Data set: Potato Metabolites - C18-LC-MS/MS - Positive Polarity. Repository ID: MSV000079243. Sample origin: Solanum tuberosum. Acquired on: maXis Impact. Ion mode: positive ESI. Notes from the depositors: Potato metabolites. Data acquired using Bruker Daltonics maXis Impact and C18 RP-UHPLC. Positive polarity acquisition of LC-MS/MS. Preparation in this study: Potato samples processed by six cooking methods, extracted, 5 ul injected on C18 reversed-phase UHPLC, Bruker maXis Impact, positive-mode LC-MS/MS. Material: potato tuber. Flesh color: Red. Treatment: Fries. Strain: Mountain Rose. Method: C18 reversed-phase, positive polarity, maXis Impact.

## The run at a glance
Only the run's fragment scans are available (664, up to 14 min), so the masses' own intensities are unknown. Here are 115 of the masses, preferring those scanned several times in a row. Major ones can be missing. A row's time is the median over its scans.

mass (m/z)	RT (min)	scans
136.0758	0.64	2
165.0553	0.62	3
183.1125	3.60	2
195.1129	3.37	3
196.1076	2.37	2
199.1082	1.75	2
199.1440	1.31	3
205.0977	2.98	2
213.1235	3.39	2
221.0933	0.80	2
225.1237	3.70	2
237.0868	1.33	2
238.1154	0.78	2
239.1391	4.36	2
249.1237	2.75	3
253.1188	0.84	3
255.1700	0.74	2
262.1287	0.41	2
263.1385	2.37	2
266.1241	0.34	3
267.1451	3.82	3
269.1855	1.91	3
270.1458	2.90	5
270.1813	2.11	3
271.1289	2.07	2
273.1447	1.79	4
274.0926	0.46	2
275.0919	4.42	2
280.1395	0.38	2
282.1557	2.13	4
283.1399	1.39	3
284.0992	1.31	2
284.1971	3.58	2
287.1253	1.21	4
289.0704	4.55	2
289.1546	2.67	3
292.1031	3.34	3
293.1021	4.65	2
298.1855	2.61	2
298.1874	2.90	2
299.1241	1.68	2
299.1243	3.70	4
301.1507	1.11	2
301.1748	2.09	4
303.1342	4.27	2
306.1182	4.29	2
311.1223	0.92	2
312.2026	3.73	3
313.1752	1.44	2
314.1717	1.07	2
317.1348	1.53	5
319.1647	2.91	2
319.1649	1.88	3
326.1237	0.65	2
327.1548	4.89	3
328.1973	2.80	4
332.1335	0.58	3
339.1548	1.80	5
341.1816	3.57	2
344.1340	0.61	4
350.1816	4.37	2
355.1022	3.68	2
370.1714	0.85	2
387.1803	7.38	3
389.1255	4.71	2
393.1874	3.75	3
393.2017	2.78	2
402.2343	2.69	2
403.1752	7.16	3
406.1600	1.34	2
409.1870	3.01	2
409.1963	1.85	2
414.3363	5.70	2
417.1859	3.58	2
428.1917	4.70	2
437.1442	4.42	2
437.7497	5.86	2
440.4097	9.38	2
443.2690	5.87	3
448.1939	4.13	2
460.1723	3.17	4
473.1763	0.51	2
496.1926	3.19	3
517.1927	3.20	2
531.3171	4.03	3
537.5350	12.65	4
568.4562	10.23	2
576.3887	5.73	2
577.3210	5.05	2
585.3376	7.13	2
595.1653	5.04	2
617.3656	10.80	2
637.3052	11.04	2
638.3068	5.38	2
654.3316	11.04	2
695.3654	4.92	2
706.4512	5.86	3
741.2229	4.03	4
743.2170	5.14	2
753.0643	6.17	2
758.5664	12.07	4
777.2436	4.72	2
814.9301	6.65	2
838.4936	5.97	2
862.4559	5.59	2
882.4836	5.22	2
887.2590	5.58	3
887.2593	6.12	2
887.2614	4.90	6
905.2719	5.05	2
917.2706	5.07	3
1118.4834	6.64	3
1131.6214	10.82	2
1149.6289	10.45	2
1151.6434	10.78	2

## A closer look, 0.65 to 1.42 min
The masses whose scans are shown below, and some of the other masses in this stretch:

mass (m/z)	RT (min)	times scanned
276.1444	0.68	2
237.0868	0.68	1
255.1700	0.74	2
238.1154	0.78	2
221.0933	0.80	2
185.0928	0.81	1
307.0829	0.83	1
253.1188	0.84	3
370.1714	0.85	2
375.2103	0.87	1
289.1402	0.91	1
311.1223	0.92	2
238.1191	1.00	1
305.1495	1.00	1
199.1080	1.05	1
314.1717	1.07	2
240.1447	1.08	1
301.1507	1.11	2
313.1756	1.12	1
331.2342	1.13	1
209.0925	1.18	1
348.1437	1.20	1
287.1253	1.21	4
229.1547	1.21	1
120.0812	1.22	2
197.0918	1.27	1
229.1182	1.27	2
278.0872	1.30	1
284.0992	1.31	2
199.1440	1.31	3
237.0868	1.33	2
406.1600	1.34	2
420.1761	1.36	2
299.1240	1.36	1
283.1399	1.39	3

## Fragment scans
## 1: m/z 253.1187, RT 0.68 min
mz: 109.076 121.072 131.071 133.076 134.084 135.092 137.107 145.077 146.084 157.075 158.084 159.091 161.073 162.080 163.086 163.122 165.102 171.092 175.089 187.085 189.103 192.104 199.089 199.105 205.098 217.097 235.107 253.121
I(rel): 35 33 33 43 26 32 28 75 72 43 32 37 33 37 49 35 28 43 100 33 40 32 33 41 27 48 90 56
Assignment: Mass differences fit H2O to 235.107, 2 H2O to 217.097, CH2O2 + H2O to 189.103. By mass alone: 137.107 C8H13N2+, 133.076 C8H9N2+, 109.076 C6H9N2+. Formula: undetermined. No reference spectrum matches.

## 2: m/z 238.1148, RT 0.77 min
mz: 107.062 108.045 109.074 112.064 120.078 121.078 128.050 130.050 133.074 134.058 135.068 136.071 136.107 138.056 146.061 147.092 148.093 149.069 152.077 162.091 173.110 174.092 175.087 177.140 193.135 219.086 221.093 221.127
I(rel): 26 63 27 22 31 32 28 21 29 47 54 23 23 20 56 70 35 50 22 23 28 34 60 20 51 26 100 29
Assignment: By mass alone: 130.050 C5H8NO3+. Formula: undetermined. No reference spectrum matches.

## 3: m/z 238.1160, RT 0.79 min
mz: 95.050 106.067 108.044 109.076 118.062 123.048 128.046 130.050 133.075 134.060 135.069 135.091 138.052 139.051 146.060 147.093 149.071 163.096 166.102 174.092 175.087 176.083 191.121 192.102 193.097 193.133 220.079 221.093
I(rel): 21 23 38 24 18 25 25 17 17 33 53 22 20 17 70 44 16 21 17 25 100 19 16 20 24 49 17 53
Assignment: By mass alone: 109.076 C6H9N2+, 95.050 C6H7O+. Formula: undetermined. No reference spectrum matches.

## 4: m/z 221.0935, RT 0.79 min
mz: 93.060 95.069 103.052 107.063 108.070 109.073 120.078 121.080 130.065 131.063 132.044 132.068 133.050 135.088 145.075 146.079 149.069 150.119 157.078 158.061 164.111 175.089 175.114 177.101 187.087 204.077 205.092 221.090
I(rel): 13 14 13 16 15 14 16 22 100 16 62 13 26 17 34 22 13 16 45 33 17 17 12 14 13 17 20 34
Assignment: Composition C11H13N2O3+; not identified further. A better scan would help confirm this.

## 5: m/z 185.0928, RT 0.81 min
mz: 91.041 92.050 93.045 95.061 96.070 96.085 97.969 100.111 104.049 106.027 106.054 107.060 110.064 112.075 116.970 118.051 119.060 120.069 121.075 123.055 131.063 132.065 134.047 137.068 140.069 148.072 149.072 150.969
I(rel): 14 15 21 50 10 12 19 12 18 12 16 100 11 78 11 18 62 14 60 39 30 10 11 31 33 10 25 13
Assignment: Ion C8H13N2O3+, likely [M+H]+ of C8H12N2O3; structure open. Likely class: Diazines. A better scan would help confirm this.
Chance of each structure for C8H12N2O3 [M+H]+: 4-pyrazin-2-ylbutane-1,2,3-triol, OCC(O)C(O)Cc1cnccn1: 44%; 3-[3-(hydroxymethyl)pyrazin-2-yl]propane-1,2-diol, OCc1nccnc1CC(O)CO: 3%; other: 53%
Peaks: 91.041 = C6H5N+•; 92.050 = C6H6N+ (C2H7NO3 lost); 93.045 = C5H5N2+ (C3H8O3 lost); 95.061 = C5H7N2+ (C3H6O3 lost); 104.049 = C7H6N+; 106.054 = C6H6N2+•; 107.060 = C6H7N2+ (C2H6O3 lost); 112.075 = C6H10NO+ (C2H3NO2 lost); 118.051 = C7H6N2+•; 119.060 = C7H7N2+; 120.069 = C7H8N2+•; 121.075 = C7H9N2+ (CH2O2 + H2O lost); 123.055 = C6H7N2O+ (C2H6O2 lost); 134.047 = C7H6N2O+•

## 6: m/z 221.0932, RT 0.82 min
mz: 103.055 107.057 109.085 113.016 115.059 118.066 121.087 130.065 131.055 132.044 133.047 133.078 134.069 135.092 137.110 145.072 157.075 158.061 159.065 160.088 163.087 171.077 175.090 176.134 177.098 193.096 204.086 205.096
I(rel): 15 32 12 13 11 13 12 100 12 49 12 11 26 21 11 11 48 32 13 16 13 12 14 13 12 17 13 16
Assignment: Mass differences fit C3H2O3 to 135.092. Tentative formulas, best first: C11H13N2O3+, score 0.89. Top candidate: [M+H]+ of C11H12N2O3. Assuming C11H13N2O3+: assigned product ions: 193.096 C10H13N2O2+, 171.077 C7H11N2O3+, 163.087 C9H11N2O+, 157.075 C10H9N2+, 135.092 C8H11N2+, 132.044 C8H6NO+, 130.065 C9H8N+, 103.055 C8H7+. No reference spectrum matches.

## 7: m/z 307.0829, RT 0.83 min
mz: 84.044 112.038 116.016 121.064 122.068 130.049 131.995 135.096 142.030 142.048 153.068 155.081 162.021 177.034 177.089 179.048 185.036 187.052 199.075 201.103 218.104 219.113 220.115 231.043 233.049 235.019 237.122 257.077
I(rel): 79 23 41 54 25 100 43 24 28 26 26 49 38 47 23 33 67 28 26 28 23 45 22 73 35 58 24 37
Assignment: By mass alone: 84.044 C4H6NO+. Formula: undetermined. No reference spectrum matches.

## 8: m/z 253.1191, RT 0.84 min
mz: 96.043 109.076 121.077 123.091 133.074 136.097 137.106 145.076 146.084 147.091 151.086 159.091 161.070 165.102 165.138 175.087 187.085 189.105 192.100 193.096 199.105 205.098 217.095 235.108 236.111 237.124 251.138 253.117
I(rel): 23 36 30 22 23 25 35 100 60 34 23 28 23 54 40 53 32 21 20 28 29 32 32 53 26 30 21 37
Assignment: Ion C12H17N2O4+, likely [M+H]+ of C12H16N2O4; structure open.
Chance of each structure for C12H16N2O4 [M+H]+: 1-(6-methyl-1H-benzimidazol-2-yl)butane-1,2,3,4-tetrol, Cc1ccc2nc(C(O)C(O)C(O)CO)[nH]c2c1: 31%; other: 69%
Peaks: 96.043 = C5H6NO+ (C7H11NO3 lost); 109.076 = C6H9N2+ (C6H8O4 lost); 123.091 = C7H11N2+ (C5H6O4 lost); 137.106 = C8H13N2+ (C4H4O4 lost); 145.076 = C9H9N2+ (C3H8O4 lost); 146.084 = C9H10N2+•; 147.091 = C9H11N2+ (C3H6O4 lost); 151.086 = C8H11N2O+ (C4H6O3 lost); 159.091 = C10H11N2+ (C2H6O4 lost); 161.070 = C9H9N2O+ (C3H8O3 lost); 165.102 = C9H13N2O+ (C3H4O3 lost); 165.138 = C10H17N2+ (C2O4 lost); 175.087 = C10H11N2O+ (C2H6O3 lost); 187.085 = C11H11N2O+; 193.096 = C10H13N2O2+ (C2H4O2 lost); 205.098 = C11H13N2O2+ (CH4O2 lost); 235.108 = C12H15N2O3+ (H2O lost); 253.117 = C12H17N2O4+ (precursor)

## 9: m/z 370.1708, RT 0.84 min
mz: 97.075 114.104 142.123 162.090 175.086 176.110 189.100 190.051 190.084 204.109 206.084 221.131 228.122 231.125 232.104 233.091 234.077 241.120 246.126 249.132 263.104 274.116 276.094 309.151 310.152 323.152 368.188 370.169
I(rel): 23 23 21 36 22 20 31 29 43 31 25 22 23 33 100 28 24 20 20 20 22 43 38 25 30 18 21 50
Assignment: By mass alone: 142.123 C8H16NO+, 97.075 C5H9N2+. Formula: undetermined. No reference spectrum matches.

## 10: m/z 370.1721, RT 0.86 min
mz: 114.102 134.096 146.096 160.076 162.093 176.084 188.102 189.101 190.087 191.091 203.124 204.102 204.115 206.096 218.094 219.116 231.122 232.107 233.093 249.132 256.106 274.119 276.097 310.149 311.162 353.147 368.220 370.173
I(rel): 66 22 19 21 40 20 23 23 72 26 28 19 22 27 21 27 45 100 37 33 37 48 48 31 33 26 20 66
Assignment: Mass differences fit C2H4O2 to 310.149. By mass alone: 146.096 C10H12N+, 134.096 C9H12N+, 114.102 C5H12N3+. Formula: undetermined. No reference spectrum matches.

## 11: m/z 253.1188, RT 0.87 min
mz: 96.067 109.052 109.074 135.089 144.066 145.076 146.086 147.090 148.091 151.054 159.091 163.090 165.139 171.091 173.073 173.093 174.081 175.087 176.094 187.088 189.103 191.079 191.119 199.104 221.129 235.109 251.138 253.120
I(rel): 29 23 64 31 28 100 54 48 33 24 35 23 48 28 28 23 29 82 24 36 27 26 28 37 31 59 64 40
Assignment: Ion formula probably C12H17N2O4+.
Chance of each structure for C12H16N2O4 [M+H]+: 3-ethyl-2,5-pyrazinedipropanoic acid, CCc1nc(CCC(=O)O)cnc1CCC(=O)O: 9%; OCC1OCCc2nc3c(nc21)CCOC3CO: 7%; Palythazine, OCC1Cc2nc3c(nc2CO1)CC(CO)OC3: 4%; other: 80%
Peaks: 109.052 = C6H7NO+•; 144.066 = C6H10NO3+ (C6H7NO lost); 145.076 = C9H9N2+ (C3H8O4 lost); 159.091 = C10H11N2+ (C2H6O4 lost); 165.139 = C10H17N2+ (C2O4 lost); 171.091 = C11H11N2+; 173.093 = C7H13N2O3+ (C5H4O lost); 175.087 = C10H11N2O+ (C2H6O3 lost); 176.094 = C10H12N2O+•; 189.103 = C11H13N2O+ (CH2O2 + H2O lost); 191.119 = C11H15N2O+ (CH2O3 lost); 235.109 = C12H15N2O3+ (H2O lost); 253.120 = C12H17N2O4+ (precursor)

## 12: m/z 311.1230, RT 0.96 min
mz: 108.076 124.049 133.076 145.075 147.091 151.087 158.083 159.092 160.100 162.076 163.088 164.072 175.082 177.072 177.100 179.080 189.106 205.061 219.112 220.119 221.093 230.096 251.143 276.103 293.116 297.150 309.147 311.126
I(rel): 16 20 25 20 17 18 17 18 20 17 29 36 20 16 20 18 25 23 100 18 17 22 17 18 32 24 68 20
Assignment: Ion formula probably C14H19N2O6+. This spectrum alone may not be enough to confirm it.

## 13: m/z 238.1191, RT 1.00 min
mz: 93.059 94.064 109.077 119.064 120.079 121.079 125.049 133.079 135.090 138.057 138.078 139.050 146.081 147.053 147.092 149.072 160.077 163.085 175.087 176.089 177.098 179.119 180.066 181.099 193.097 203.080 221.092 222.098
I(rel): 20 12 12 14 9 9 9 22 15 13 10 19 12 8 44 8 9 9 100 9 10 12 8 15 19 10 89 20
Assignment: Ion formula probably C11H16N3O3+. A better scan would help confirm this.
Peaks: 94.064 = C6H8N+ (C5H8N2O3 lost); 109.077 = C6H9N2+ (C5H7NO3 lost); 135.090 = C8H11N2+ (C3H5NO3 lost); 138.078 = C7H10N2O+•; 139.050 = C6H7N2O2+ (C5H9NO lost); 146.081 = C6H12NO3+ (C5H4N2 lost); 147.092 = C9H11N2+ (C2H5NO3 lost); 160.077 = C10H10NO+ (CH6N2O2 lost); 163.085 = C9H11N2O+ (C2H5NO2 lost); 175.087 = C10H11N2O+ (CH5NO2 lost); 179.119 = C10H15N2O+ (CHNO2 lost); 180.066 = C9H10NO3+ (C2H6N2 lost); 193.097 = C10H13N2O2+ (CH3NO lost); 203.080 = C11H11N2O2+ (H2O + NH3 lost); 221.092 = C11H13N2O3+ (NH3 lost)

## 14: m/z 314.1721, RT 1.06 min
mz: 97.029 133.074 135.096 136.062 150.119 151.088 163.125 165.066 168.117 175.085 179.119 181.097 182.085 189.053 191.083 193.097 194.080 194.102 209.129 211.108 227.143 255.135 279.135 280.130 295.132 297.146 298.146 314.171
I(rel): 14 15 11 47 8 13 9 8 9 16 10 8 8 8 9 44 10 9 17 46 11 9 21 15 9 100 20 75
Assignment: Ion C14H24N3O5+, likely [M+NH4]+ of C14H20N2O5; structure open. A better scan would help confirm this.
Peaks: 97.029 = C5H5O2+; 136.062 = C7H8N2O+•; 165.066 = C8H9N2O2+ (C6H15NO3 lost); 181.097 = C9H13N2O2+ (C5H11NO3 lost); 193.097 = C10H13N2O2+ (C4H11NO3 lost); 194.080 = C10H12NO3+ (C4H12N2O2 lost); 209.129 = C11H17N2O2+ (C3H7NO3 lost); 211.108 = C10H15N2O3+ (C4H9NO2 lost); 255.135 = C12H19N2O4+ (C2H5NO lost); 279.135 = C14H19N2O4+ (H2O + NH3 lost); 280.130 = C13H18N3O4+; 297.146 = C14H21N2O5+ (NH3 lost); 314.171 = C14H24N3O5+ (precursor)

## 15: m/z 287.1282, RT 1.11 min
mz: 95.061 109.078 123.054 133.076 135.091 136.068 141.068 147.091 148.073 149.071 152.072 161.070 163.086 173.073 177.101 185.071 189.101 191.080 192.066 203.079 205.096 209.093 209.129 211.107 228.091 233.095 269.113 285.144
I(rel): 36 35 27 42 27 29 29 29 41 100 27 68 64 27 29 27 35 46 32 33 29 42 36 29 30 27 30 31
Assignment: Mass differences fit 3 H2O to 233.095. By mass alone: 133.076 C8H9N2+, 95.061 C5H7N2+. Formula: undetermined. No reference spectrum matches.

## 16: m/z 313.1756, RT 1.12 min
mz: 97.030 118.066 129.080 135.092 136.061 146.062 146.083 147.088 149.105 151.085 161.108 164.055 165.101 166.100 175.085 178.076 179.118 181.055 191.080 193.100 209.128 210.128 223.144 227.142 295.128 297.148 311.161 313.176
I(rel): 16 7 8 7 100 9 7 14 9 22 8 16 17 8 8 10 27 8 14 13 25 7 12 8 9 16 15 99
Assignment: By mass alone: 118.066 C8H8N+. Tentative formulas, best first: C15H25N2O5+, score 0.29. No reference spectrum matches.

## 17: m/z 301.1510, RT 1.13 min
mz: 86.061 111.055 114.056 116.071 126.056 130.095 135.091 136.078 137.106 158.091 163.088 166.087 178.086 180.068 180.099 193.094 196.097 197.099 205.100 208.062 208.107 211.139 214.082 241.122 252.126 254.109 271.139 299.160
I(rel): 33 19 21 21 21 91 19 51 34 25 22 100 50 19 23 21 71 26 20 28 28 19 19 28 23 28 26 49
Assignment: Mass differences fit CH2O to 271.139. By mass alone: 166.087 C9H12NO2+, 135.091 C8H11N2+, 116.071 C5H10NO2+, 114.056 C5H8NO2+. Formula: undetermined. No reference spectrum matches.

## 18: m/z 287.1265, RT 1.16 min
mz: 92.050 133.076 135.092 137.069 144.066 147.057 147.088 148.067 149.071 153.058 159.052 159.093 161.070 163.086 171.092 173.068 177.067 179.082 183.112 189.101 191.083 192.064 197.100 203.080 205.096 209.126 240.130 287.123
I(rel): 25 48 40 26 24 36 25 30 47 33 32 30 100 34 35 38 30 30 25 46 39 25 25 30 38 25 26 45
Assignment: By mass alone: 92.050 C6H6N+. Formula: undetermined. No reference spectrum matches.

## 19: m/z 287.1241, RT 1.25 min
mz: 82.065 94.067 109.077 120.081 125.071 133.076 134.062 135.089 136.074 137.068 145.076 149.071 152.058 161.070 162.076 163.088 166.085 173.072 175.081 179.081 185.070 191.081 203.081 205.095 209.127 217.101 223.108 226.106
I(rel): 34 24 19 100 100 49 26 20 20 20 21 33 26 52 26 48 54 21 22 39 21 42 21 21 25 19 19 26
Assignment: Ion formula probably C12H19N2O6+.
Chance of each structure: Deoxyfructosazine, OCC(O)C(O)Cc1cnc(C(O)C(O)C(O)CO)cn1 as [M+H-H2O]+: 14%; OCC(O)C(O)C(O)c1cnc(CC=CC(O)O)cn1 as [M+H]+: 6%; OCC(O)C(O)Cc1cncc(C(O)C(O)C(O)CO)n1 as [M+H-H2O]+: 3%; other: 77%
Peaks: 82.065 = C5H8N+; 120.081 = C8H10N+ (C4H9NO6 lost); 125.071 = C6H9N2O+ (C6H10O5 lost); 133.076 = C8H9N2+ (C4H10O6 lost); 145.076 = C9H9N2+; 149.071 = C8H9N2O+ (C4H10O5 lost); 152.058 = C7H8N2O2+•; 161.070 = C9H9N2O+; 162.076 = C6H12NO4+ (C6H7NO2 lost); 166.085 = C9H12NO2+ (C3H7NO4 lost); 179.081 = C9H11N2O2+ (C3H8O4 lost); 185.070 = C11H9N2O+; 191.081 = C10H11N2O2+; 203.081 = C11H11N2O2+; 209.127 = C11H17N2O2+ (CH2O4 lost); 223.108 = C11H15N2O3+ (CH2O2 + H2O lost); 226.106 = C11H16NO4+ (CH3NO2 lost)

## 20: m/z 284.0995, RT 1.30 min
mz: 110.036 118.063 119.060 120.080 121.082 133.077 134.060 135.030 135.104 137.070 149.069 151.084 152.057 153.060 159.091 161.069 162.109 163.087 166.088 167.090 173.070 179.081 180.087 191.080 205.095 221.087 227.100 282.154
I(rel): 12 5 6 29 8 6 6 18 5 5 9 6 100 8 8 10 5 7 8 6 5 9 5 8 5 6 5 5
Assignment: Likely Guanosine, Nc1nc2c(ncn2C2OC(CO)C(O)C2O)c(=O)[nH]1 or a close isomer (C10H13N5O5, [M+H]+).
Chance of each structure for C10H13N5O5 [M+H]+: Guanosine, Nc1nc2c(ncn2C2OC(CO)C(O)C2O)c(=O)[nH]1: 20%; Nc1nc2c(ncn2CC2OC(O)C(O)C2O)c(=O)[nH]1: 5%; Nc1nc2c(ncn2C2(O)COC(CO)C2O)c(=O)[nH]1: 4%; other: 71%
Peaks: 110.036 = C4H4N3O+ (C6H10N2O4 lost); 119.060 = C7H7N2+ (C3H7N3O5 lost); 120.080 = C8H10N+ (C2H4N4O5 lost); 133.077 = C8H9N2+ (C2H5N3O5 lost); 134.060 = C8H8NO+ (C2H6N4O4 lost); 135.030 = C5H3N4O+ (C5H11NO4 lost); 137.070 = C7H9N2O+ (C3H5N3O4 lost); 152.057 = C5H6N5O+ (C5H8O4 lost); 163.087 = C9H11N2O+ (CH3N3O4 lost); 179.081 = C9H11N2O2+ (CH3N3O3 lost)

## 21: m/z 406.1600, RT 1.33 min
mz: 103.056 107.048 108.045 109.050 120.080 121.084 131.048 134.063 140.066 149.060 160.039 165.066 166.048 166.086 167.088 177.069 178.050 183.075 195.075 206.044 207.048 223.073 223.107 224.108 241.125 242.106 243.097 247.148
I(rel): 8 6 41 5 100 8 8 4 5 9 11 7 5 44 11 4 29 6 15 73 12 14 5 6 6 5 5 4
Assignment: Ion C19H24N3O7+, likely [M+H]+ of C19H23N3O7; structure open.
Peaks: 107.048 = C7H7O+; 108.045 = C6H6NO+; 120.080 = C8H10N+; 131.048 = C9H7O+; 149.060 = C9H9O2+; 160.039 = C9H6NO2+; 165.066 = C8H9N2O2+; 166.086 = C9H12NO2+; 177.069 = C14H9+; 178.050 = C9H8NO3+; 183.075 = C8H11N2O3+; 195.075 = C9H11N2O3+; 206.044 = C10H8NO4+; 223.073 = C13H9N3O+•; 223.107 = C11H15N2O3+ (C8H9NO4 lost); 243.097 = C10H15N2O5+ (C9H9NO2 lost)

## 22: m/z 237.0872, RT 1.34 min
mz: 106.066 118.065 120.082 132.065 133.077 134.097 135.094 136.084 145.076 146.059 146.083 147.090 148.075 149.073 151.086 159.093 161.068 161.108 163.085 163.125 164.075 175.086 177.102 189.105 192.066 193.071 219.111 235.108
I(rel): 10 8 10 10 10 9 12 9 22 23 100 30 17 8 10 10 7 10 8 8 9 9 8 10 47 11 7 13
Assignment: Ion C11H13N2O4+, likely [M+H]+ of C11H12N2O4; structure open.
Peaks: 106.066 = C7H8N+ (C4H5NO4 lost); 118.065 = C8H8N+ (C3H5NO4 lost); 132.065 = C5H10NO3+ (C6H3NO lost); 145.076 = C9H9N2+ (C2H4O4 lost); 146.059 = C9H8NO+ (C2H5NO3 lost); 146.083 = C9H10N2+•; 148.075 = C9H10NO+ (C2H3NO3 lost); 151.086 = C8H11N2O+ (C3H2O3 lost); 163.085 = C9H11N2O+ (C2H2O3 lost); 175.086 = C10H11N2O+ (CH2O3 lost); 192.066 = C10H10NO3+ (CH3NO lost)

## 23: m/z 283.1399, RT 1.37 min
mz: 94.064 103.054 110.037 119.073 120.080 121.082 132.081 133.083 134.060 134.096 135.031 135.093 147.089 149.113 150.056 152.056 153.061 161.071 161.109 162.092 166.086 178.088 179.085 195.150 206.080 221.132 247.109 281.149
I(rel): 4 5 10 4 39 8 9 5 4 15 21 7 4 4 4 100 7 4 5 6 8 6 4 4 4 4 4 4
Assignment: Ion formula probably C12H19N4O4+. A better scan would help confirm this. Some main peaks are unassigned, so the spectrum may be mixed.

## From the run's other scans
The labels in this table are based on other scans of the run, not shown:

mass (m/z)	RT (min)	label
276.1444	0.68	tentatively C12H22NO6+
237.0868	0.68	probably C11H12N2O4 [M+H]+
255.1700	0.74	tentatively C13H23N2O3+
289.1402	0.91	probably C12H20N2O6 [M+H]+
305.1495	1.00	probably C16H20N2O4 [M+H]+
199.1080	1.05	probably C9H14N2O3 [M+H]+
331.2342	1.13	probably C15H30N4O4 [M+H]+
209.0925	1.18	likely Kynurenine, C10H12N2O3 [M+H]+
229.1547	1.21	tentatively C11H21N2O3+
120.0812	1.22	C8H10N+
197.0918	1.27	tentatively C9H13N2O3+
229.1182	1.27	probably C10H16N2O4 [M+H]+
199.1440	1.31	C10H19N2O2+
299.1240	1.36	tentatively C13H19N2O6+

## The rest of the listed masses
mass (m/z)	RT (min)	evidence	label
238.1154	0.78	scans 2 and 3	unassigned
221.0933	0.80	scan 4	probably C11H13N2O3+
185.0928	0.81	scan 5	probably C8H12N2O3 [M+H]+
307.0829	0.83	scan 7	unassigned
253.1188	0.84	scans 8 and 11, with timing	probably [M+H-2H2O]+ of the molecule that gives 289.1402 (C12H20N2O6)
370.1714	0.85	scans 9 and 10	unassigned
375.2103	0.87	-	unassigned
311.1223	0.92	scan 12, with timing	tentatively C14H19N2O6+, though it may just be [M+Na]+ of the molecule that gives 289.1402 (C12H20N2O6)
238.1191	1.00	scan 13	tentatively C11H16N3O3+
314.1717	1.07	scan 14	probably C14H20N2O5 [M+NH4]+
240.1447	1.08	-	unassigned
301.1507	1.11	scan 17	unassigned
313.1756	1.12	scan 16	unassigned
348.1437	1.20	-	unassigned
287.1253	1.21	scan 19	tentatively C12H19N2O6+
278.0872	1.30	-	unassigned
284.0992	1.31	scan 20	likely Guanosine or an isomer, C10H13N5O5 [M+H]+
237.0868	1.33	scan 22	probably C11H12N2O4 [M+H]+
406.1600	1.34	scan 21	probably C19H23N3O7 [M+H]+
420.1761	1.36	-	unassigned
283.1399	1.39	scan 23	tentatively C12H19N4O4+ (the spectrum may be mixed)

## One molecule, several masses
- At 0.91 min, 2 masses probably come from one molecule, C12H20N2O6: 289.1402 [M+H]+ and 253.1188 [M+H-2H2O]+.